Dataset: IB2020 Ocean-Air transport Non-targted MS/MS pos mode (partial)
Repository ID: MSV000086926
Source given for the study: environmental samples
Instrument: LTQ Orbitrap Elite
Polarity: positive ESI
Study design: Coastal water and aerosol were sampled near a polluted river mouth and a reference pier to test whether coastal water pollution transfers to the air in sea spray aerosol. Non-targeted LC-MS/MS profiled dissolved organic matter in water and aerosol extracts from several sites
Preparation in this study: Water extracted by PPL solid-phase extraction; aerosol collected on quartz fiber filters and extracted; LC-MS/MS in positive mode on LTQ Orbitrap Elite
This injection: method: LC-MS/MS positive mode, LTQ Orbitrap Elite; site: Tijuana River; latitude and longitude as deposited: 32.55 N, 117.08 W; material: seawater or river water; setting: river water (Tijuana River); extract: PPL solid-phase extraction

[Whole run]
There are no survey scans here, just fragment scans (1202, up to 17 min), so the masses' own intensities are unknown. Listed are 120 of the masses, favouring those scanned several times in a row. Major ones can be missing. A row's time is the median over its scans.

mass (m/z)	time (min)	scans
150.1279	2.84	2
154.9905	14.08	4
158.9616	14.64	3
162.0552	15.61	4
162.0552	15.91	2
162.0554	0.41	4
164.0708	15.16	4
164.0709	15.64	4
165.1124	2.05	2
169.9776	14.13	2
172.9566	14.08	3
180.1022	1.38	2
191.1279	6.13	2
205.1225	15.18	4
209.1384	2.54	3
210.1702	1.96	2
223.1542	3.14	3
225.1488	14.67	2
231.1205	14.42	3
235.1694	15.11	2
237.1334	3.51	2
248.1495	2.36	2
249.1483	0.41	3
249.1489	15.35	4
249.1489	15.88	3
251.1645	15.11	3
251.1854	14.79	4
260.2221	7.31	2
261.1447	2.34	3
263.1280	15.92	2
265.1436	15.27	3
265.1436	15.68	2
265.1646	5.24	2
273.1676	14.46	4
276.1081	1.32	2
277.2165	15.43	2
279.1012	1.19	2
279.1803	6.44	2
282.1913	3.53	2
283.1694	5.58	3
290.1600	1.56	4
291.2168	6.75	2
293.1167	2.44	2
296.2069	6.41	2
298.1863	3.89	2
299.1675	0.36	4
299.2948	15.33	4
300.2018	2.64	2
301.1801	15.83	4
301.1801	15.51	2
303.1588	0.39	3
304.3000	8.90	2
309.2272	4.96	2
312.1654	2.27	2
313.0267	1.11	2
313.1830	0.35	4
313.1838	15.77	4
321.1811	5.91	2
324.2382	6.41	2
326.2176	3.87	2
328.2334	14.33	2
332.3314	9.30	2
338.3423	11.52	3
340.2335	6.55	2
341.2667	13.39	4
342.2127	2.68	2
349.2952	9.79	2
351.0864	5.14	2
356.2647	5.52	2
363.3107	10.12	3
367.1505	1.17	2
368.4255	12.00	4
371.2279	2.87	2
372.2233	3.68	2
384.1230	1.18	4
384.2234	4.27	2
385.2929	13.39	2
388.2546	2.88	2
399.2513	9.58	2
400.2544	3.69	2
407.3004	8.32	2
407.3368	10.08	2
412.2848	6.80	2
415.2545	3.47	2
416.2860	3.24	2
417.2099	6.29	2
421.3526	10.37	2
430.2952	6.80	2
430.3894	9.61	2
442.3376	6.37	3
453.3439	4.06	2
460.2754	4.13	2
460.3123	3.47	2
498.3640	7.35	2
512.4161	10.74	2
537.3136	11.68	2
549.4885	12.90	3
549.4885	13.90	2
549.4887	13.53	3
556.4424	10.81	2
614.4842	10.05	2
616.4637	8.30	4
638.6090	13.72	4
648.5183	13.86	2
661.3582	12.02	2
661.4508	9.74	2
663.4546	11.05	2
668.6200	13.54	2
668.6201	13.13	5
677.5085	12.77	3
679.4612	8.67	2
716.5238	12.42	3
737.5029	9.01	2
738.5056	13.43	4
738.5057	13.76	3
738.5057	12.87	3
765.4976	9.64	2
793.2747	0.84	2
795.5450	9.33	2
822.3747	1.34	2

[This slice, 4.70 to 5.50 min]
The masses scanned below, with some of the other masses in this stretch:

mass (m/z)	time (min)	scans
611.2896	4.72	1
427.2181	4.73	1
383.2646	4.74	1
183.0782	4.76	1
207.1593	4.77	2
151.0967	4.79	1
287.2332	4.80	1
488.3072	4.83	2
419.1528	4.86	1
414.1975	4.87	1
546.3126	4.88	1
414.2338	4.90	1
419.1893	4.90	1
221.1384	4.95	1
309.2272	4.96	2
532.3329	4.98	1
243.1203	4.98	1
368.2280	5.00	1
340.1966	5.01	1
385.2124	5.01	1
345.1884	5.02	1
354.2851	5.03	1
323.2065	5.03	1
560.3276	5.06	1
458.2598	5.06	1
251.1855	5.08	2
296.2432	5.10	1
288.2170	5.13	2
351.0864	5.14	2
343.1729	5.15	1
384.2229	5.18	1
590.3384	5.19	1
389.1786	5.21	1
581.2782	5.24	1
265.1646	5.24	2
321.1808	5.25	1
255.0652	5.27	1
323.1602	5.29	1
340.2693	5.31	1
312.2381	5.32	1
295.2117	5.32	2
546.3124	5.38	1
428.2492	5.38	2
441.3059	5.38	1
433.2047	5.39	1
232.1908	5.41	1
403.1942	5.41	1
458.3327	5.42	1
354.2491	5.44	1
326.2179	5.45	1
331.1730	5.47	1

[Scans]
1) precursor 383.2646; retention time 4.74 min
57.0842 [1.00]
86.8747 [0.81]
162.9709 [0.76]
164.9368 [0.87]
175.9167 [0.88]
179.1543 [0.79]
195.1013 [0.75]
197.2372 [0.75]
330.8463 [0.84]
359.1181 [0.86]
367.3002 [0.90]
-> The ion is C18H39O8+. A better scan would help confirm this.

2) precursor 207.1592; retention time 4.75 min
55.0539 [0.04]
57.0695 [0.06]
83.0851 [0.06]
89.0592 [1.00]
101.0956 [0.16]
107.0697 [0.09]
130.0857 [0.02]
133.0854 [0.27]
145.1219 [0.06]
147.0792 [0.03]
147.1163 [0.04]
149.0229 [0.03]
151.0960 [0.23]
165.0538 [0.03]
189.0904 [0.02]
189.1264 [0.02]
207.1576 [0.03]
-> [M+H]+ of C10H22O4; best candidate, uncertain: Triethylene glycol monobutyl ether, CCCCOCCOCCOCCO. Estimated probability 0.64. Likely class: Organooxygen compounds.
Chance of each structure for C10H22O4 [M+H]+: Triethylene glycol monobutyl ether, CCCCOCCOCCOCCO (0.64); something else (0.36)
Fragment ions: 57.0695 C4H9+ loss of C6H14O4; 83.0851 C6H11+; 89.0592 C4H9O2+ loss of C6H14O2; 101.0956 C6H13O+ loss of C4H10O3; 107.0697 C4H11O3+ loss of C6H12O; 133.0854 C6H13O3+ loss of C4H10O; 145.1219 C8H17O2+ loss of C2H6O2; 151.0960 C6H15O4+ loss of C4H8; 207.1576 precursor

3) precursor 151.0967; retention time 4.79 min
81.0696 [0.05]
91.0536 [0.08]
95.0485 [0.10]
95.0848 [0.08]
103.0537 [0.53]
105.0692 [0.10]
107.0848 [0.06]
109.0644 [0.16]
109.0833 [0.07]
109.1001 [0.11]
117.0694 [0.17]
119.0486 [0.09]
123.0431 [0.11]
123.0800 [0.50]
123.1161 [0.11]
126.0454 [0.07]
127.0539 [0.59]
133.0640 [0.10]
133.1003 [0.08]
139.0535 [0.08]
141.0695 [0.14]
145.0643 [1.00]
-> The ion is C6H15O4+. A better scan would help confirm this.

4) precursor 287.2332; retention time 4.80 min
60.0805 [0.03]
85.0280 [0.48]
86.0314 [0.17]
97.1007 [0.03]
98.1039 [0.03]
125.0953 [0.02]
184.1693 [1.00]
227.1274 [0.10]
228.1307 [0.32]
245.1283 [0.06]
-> C15H31N2O3+; most likely C15H30N2O3 as [M+H]+. No structure assigned. A better scan would help confirm this. Estimated probability 0.75.
Fragment ions: 85.0280 C4H5O2+; 184.1693 C11H22NO+ loss of C4H9NO2

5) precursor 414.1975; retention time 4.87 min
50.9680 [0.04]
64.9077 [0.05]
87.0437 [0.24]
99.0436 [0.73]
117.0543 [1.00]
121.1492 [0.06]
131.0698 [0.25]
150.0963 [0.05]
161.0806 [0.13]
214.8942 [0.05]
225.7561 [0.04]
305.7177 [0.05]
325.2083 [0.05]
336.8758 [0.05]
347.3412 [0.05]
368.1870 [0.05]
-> C16H32NO11+; most likely C16H28O11 as [M+NH4]+. No structure assigned. Estimated probability 0.83.
Fragment ions: 87.0437 C4H7O2+; 99.0436 C5H7O2+; 117.0543 C5H9O3+; 131.0698 C6H11O3+; 161.0806 C7H13O4+

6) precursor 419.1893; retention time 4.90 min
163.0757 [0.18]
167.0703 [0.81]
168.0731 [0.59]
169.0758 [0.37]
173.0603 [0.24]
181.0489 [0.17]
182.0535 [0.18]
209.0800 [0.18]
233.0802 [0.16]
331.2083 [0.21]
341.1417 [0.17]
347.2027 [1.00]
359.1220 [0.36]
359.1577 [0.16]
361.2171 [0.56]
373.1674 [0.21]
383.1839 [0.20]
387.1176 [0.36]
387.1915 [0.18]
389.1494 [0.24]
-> The ion is C17H32NaO10+. Another ion of the same compound would help confirm this.

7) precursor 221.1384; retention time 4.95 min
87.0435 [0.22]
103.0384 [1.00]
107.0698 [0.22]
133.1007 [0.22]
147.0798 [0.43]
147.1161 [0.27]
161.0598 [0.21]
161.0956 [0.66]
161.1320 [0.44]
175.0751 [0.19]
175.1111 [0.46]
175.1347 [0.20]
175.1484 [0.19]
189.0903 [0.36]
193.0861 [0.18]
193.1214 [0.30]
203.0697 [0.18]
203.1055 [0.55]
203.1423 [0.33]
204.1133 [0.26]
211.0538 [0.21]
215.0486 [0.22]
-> Ion formula probably C10H21O5+. The call may need more than this one scan.

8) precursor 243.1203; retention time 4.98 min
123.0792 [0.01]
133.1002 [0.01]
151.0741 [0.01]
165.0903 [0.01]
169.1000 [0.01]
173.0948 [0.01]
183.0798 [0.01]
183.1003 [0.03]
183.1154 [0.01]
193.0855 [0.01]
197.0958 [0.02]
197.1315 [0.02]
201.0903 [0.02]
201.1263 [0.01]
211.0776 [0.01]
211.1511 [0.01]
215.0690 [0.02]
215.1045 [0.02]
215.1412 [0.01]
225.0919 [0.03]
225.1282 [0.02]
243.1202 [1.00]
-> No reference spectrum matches. Formula: undetermined. Small ions: 169.1000 C13H13+, 165.0903 C10H13O2+, 133.1002 C10H13+.

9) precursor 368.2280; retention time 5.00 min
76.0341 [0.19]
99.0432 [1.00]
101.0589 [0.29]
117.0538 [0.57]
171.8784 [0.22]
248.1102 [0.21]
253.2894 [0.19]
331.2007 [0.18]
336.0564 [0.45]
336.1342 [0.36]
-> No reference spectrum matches. Formula: undetermined. Small ions: 117.0538 C5H9O3+, 101.0589 C5H9O2+, 99.0432 C5H7O2+.

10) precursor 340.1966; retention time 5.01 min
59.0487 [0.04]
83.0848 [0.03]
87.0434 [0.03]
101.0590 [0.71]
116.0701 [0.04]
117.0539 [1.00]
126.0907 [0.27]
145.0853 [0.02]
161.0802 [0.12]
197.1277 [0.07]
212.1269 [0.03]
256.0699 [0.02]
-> Ion formula probably C14H30NO8+. Another ion of the same compound would help confirm this. Estimated probability 0.76.
Fragment ions: 59.0487 C3H7O+; 101.0590 C5H9O2+; 117.0539 C5H9O3+; 161.0802 C7H13O4+ loss of C7H17NO4

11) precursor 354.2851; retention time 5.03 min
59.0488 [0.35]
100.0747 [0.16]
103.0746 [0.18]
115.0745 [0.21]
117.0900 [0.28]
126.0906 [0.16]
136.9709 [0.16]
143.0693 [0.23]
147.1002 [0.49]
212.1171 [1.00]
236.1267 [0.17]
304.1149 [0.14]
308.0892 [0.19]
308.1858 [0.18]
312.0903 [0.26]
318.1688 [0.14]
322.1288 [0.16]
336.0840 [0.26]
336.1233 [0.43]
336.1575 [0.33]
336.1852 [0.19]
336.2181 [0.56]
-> The ion is C17H40NO6+. A better scan would help confirm this.

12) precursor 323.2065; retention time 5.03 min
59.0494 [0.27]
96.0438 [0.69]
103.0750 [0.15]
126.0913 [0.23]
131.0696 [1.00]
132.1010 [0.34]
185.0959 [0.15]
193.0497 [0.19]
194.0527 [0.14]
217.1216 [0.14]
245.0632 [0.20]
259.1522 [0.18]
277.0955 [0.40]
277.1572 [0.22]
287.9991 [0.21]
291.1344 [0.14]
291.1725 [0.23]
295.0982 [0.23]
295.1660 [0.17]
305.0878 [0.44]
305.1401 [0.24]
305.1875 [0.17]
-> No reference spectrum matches. Formula: undetermined. Small ions: 132.1010 C6H14NO2+, 131.0696 C6H11O3+, 103.0750 C5H11O2+, 96.0438 C5H6NO+, 59.0494 C3H7O+.

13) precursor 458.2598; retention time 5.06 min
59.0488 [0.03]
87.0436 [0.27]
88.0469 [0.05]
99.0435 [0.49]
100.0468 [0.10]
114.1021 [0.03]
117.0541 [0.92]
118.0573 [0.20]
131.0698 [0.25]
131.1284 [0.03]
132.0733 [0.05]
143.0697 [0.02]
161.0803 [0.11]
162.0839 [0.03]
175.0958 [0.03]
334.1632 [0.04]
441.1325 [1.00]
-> C19H40NO11+; most likely C19H36O11 as [M+NH4]+. No structure assigned. Estimated probability 0.91. Likely class: Carboxylic acids and derivatives.
Chance of each structure for C19H36O11 [M+NH4]+: COC(=O)CCOCCOCCOCCOCCOCCOCCOCCC(=O)O (0.22); COC(=O)CCOCCOCCOCCOCCOCCOCCOCC(=O)OC (0.14); something else (0.64)
Fragment ions: 87.0436 C4H7O2+; 99.0435 C5H7O2+; 117.0541 C5H9O3+; 131.0698 C6H11O3+; 161.0803 C7H13O4+

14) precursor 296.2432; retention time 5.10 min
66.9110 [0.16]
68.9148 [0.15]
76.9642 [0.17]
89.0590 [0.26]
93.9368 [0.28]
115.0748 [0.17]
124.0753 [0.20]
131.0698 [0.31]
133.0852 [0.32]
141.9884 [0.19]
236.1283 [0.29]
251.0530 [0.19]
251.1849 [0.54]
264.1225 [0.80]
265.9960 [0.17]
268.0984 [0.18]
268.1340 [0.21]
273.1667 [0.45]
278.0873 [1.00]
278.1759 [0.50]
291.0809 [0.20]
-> The ion is C14H34NO5+. A better scan would help confirm this.

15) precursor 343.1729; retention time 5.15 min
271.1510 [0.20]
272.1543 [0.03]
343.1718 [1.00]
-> C15H28NaO7+; most likely C15H28O7 as [M+Na]+. No structure assigned. Estimated probability 0.78.
Chance of each structure for C15H28O7 [M+Na]+: C=CC(=O)OCCOCCOCCOCCOCCOCC (0.10); C=CC(=O)OC(C)COCC(COCC(C)O)OCC(C)O (0.10); C=CC(=O)OCC(O)COCCCCCCOCC(O)CO (0.05); C=CC(=O)OCCOCC(COCCOC)COCCOC (0.03); something else (0.72)
Fragment ions: 271.1510 C12H24NaO5+ loss of C3H4O2; 343.1718 precursor

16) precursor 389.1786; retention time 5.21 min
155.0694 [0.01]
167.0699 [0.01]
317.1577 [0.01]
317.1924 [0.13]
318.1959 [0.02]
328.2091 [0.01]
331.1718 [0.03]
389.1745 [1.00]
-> C16H30NaO9+; most likely C16H30O9 as [M+Na]+. No structure assigned. Another ion of the same compound would help confirm this. Estimated probability 0.87.
Fragment ions: 155.0694 C8H11O3+; 167.0699 C9H11O3+; 317.1577 C15H25O7+; 317.1924 C14H30NaO6+ loss of C2O3; 331.1718 C14H28NaO7+ loss of C2H2O2; 389.1745 precursor

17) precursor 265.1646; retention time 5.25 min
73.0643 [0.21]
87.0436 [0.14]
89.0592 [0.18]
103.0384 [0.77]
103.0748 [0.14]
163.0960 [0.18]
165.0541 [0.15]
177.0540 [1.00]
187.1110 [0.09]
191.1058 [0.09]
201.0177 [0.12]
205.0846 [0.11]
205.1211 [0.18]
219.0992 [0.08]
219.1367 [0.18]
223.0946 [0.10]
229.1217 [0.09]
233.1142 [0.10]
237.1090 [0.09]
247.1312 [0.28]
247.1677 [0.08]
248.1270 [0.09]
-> The ion is C12H25O6+. A better scan would help confirm this.

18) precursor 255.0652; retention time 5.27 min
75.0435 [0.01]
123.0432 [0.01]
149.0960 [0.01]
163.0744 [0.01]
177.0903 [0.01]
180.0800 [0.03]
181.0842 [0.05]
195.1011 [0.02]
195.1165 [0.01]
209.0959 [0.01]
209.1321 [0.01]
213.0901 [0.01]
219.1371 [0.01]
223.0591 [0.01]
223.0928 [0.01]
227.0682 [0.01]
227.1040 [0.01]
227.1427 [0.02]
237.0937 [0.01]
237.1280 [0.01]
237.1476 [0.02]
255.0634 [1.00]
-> Probably not a sample metabolite as such: calcium adduct ion, CaC9H15N2O4+. Estimated probability 0.50.

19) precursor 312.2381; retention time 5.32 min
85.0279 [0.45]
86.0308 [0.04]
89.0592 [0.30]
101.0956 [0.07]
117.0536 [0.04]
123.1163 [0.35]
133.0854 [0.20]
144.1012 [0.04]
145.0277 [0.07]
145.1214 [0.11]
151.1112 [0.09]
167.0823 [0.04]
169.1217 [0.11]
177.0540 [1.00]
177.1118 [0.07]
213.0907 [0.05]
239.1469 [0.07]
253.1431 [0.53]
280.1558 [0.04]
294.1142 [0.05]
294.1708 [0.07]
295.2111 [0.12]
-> C14H34NO6+; most likely C14H30O6 as [M+NH4]+. No structure assigned. Estimated probability 0.94.
Chance of each structure for C14H30O6 [M+NH4]+: 2-[2-[2-[2-(2-butoxyethoxy)ethoxy]ethoxy]ethoxy]ethanol, CCCCOCCOCCOCCOCCOCCO (0.38); CC(C)COCCOCCOCCOCCOCCO (0.04); something else (0.58)
Fragment ions: 85.0279 C4H5O2+; 89.0592 C4H9O2+; 101.0956 C6H13O+; 117.0536 C5H9O3+; 123.1163 C9H15+; 133.0854 C6H13O3+; 145.1214 C8H17O2+; 151.1112 C10H15O+; 169.1217 C10H17O2+; 239.1469 C10H23O6+ loss of C4H11N; 295.2111 C14H31O6+ loss of NH3

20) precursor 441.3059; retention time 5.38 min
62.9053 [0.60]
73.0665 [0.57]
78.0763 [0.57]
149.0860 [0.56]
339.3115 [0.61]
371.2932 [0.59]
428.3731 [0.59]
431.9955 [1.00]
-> The ion is C21H45O9+. A better scan would help confirm this.

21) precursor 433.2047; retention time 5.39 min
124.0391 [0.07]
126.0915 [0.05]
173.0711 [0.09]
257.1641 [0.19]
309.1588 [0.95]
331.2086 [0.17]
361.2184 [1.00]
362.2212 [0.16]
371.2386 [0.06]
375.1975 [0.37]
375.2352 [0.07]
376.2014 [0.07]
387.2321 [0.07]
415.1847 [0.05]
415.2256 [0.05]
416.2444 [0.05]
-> Ion formula probably C18H34NaO10+. Another ion of the same compound would help confirm this. Estimated probability 0.63.
Fragment ions: 331.2086 C15H32NaO6+ loss of C3H2O4; 361.2184 C16H34NaO7+ loss of C2O3; 375.1975 C16H32NaO8+ loss of C2H2O2

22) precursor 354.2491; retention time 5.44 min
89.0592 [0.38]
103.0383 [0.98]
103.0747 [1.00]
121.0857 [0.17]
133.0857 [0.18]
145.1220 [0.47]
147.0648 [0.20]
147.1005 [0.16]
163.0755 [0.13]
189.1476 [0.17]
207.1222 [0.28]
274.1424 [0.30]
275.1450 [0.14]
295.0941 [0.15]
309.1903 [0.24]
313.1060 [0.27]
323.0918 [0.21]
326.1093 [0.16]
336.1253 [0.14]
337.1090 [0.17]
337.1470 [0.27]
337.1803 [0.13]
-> C16H36NO7+; most likely C16H32O7 as [M+NH4]+. No structure assigned. Estimated probability 0.88.
Fragment ions: 89.0592 C4H9O2+; 103.0383 C4H7O3+; 103.0747 C5H11O2+; 121.0857 C5H13O3+; 133.0857 C6H13O3+; 145.1220 C8H17O2+; 147.0648 C6H11O4+; 147.1005 C7H15O3+; 163.0755 C10H11O2+; 189.1476 C10H21O3+ loss of C6H15NO4; 207.1222 C9H19O5+ loss of C7H17NO2; 309.1903 C14H29O7+ loss of C2H7N

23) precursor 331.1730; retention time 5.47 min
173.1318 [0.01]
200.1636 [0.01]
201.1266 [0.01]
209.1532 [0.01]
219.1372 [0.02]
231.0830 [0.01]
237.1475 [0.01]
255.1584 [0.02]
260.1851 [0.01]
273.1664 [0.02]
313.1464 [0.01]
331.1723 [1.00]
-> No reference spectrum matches. Tentative formulas, best first: C14H28NaO7+, score 0.24. Small ions: 173.1318 C13H17+.

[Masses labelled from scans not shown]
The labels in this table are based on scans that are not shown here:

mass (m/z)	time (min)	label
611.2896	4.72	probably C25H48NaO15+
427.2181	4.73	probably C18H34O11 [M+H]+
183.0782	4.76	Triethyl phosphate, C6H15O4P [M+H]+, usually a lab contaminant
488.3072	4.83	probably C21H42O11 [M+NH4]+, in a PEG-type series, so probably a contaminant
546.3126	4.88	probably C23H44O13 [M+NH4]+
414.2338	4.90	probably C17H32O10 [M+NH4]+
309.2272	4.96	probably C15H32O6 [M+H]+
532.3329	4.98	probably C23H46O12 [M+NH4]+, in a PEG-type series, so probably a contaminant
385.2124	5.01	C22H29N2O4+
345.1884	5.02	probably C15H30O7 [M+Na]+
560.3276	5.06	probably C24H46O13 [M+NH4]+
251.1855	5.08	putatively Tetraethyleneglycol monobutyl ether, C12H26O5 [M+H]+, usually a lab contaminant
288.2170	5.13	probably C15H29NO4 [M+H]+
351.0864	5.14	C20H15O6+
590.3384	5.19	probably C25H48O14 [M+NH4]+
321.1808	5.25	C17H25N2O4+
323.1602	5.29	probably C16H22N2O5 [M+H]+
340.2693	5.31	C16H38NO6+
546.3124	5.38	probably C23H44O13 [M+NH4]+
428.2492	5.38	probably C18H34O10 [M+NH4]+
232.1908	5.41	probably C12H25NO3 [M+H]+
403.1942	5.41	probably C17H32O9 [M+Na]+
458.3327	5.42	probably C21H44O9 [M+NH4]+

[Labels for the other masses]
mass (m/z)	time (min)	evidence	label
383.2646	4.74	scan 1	probably C18H39O8+
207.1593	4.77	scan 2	tentatively Triethylene glycol monobutyl ether, C10H22O4 [M+H]+, usually a lab contaminant
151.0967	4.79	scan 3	probably C6H15O4+
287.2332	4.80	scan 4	probably C15H30N2O3 [M+H]+
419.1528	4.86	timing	probably [M+Na]+ of the molecule that gives 414.1975 (C16H28O11)
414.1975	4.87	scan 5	probably C16H28O11 [M+NH4]+
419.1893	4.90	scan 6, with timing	probably [M+Na]+ of the molecule that gives 414.2338 (C17H32O10)
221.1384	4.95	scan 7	tentatively C10H21O5+
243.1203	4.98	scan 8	not assigned
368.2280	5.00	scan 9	not assigned
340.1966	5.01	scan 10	tentatively C14H30NO8+
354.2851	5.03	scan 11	probably C17H40NO6+
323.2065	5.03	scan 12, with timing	probably [M+H]+ of the molecule that gives 345.1884 (C15H30O7)
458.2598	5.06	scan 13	probably C19H36O11 [M+NH4]+
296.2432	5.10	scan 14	probably C14H34NO5+
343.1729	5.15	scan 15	probably C15H28O7 [M+Na]+
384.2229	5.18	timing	probably [M+NH4]+ of the molecule that gives 389.1786 (C16H30O9)
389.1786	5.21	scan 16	probably C16H30O9 [M+Na]+
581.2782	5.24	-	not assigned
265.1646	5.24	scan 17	probably C12H25O6+
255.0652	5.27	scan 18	probably a calcium adduct ion
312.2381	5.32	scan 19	probably C14H30O6 [M+NH4]+
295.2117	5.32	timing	probably [M+H]+ of the molecule that gives 312.2381 (C14H30O6)
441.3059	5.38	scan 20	probably C21H45O9+
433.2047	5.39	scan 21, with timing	probably [M+Na]+ of the molecule that gives 428.2492 (C18H34O10)
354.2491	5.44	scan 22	probably C16H32O7 [M+NH4]+
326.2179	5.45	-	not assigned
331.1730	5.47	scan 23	not assigned

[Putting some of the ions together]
- At 4.87 min, 2 masses probably come from one molecule, C16H28O11: 414.1975 [M+NH4]+ and 419.1528 [M+Na]+.
- At 4.90 min, 2 masses probably come from one molecule, C17H32O10: 414.2338 [M+NH4]+ and 419.1893 [M+Na]+.
- At 5.02 min, 2 masses probably come from one molecule, C15H30O7: 345.1884 [M+Na]+ and 323.2065 [M+H]+.
- At 5.21 min, 2 masses probably come from one molecule, C16H30O9: 389.1786 [M+Na]+ and 384.2229 [M+NH4]+.
- At 5.32 min, 2 masses probably come from one molecule, C14H30O6: 312.2381 [M+NH4]+ and 295.2117 [M+H]+.
- At 5.38 min, 2 masses probably come from one molecule, C18H34O10: 428.2492 [M+NH4]+ and 433.2047 [M+Na]+.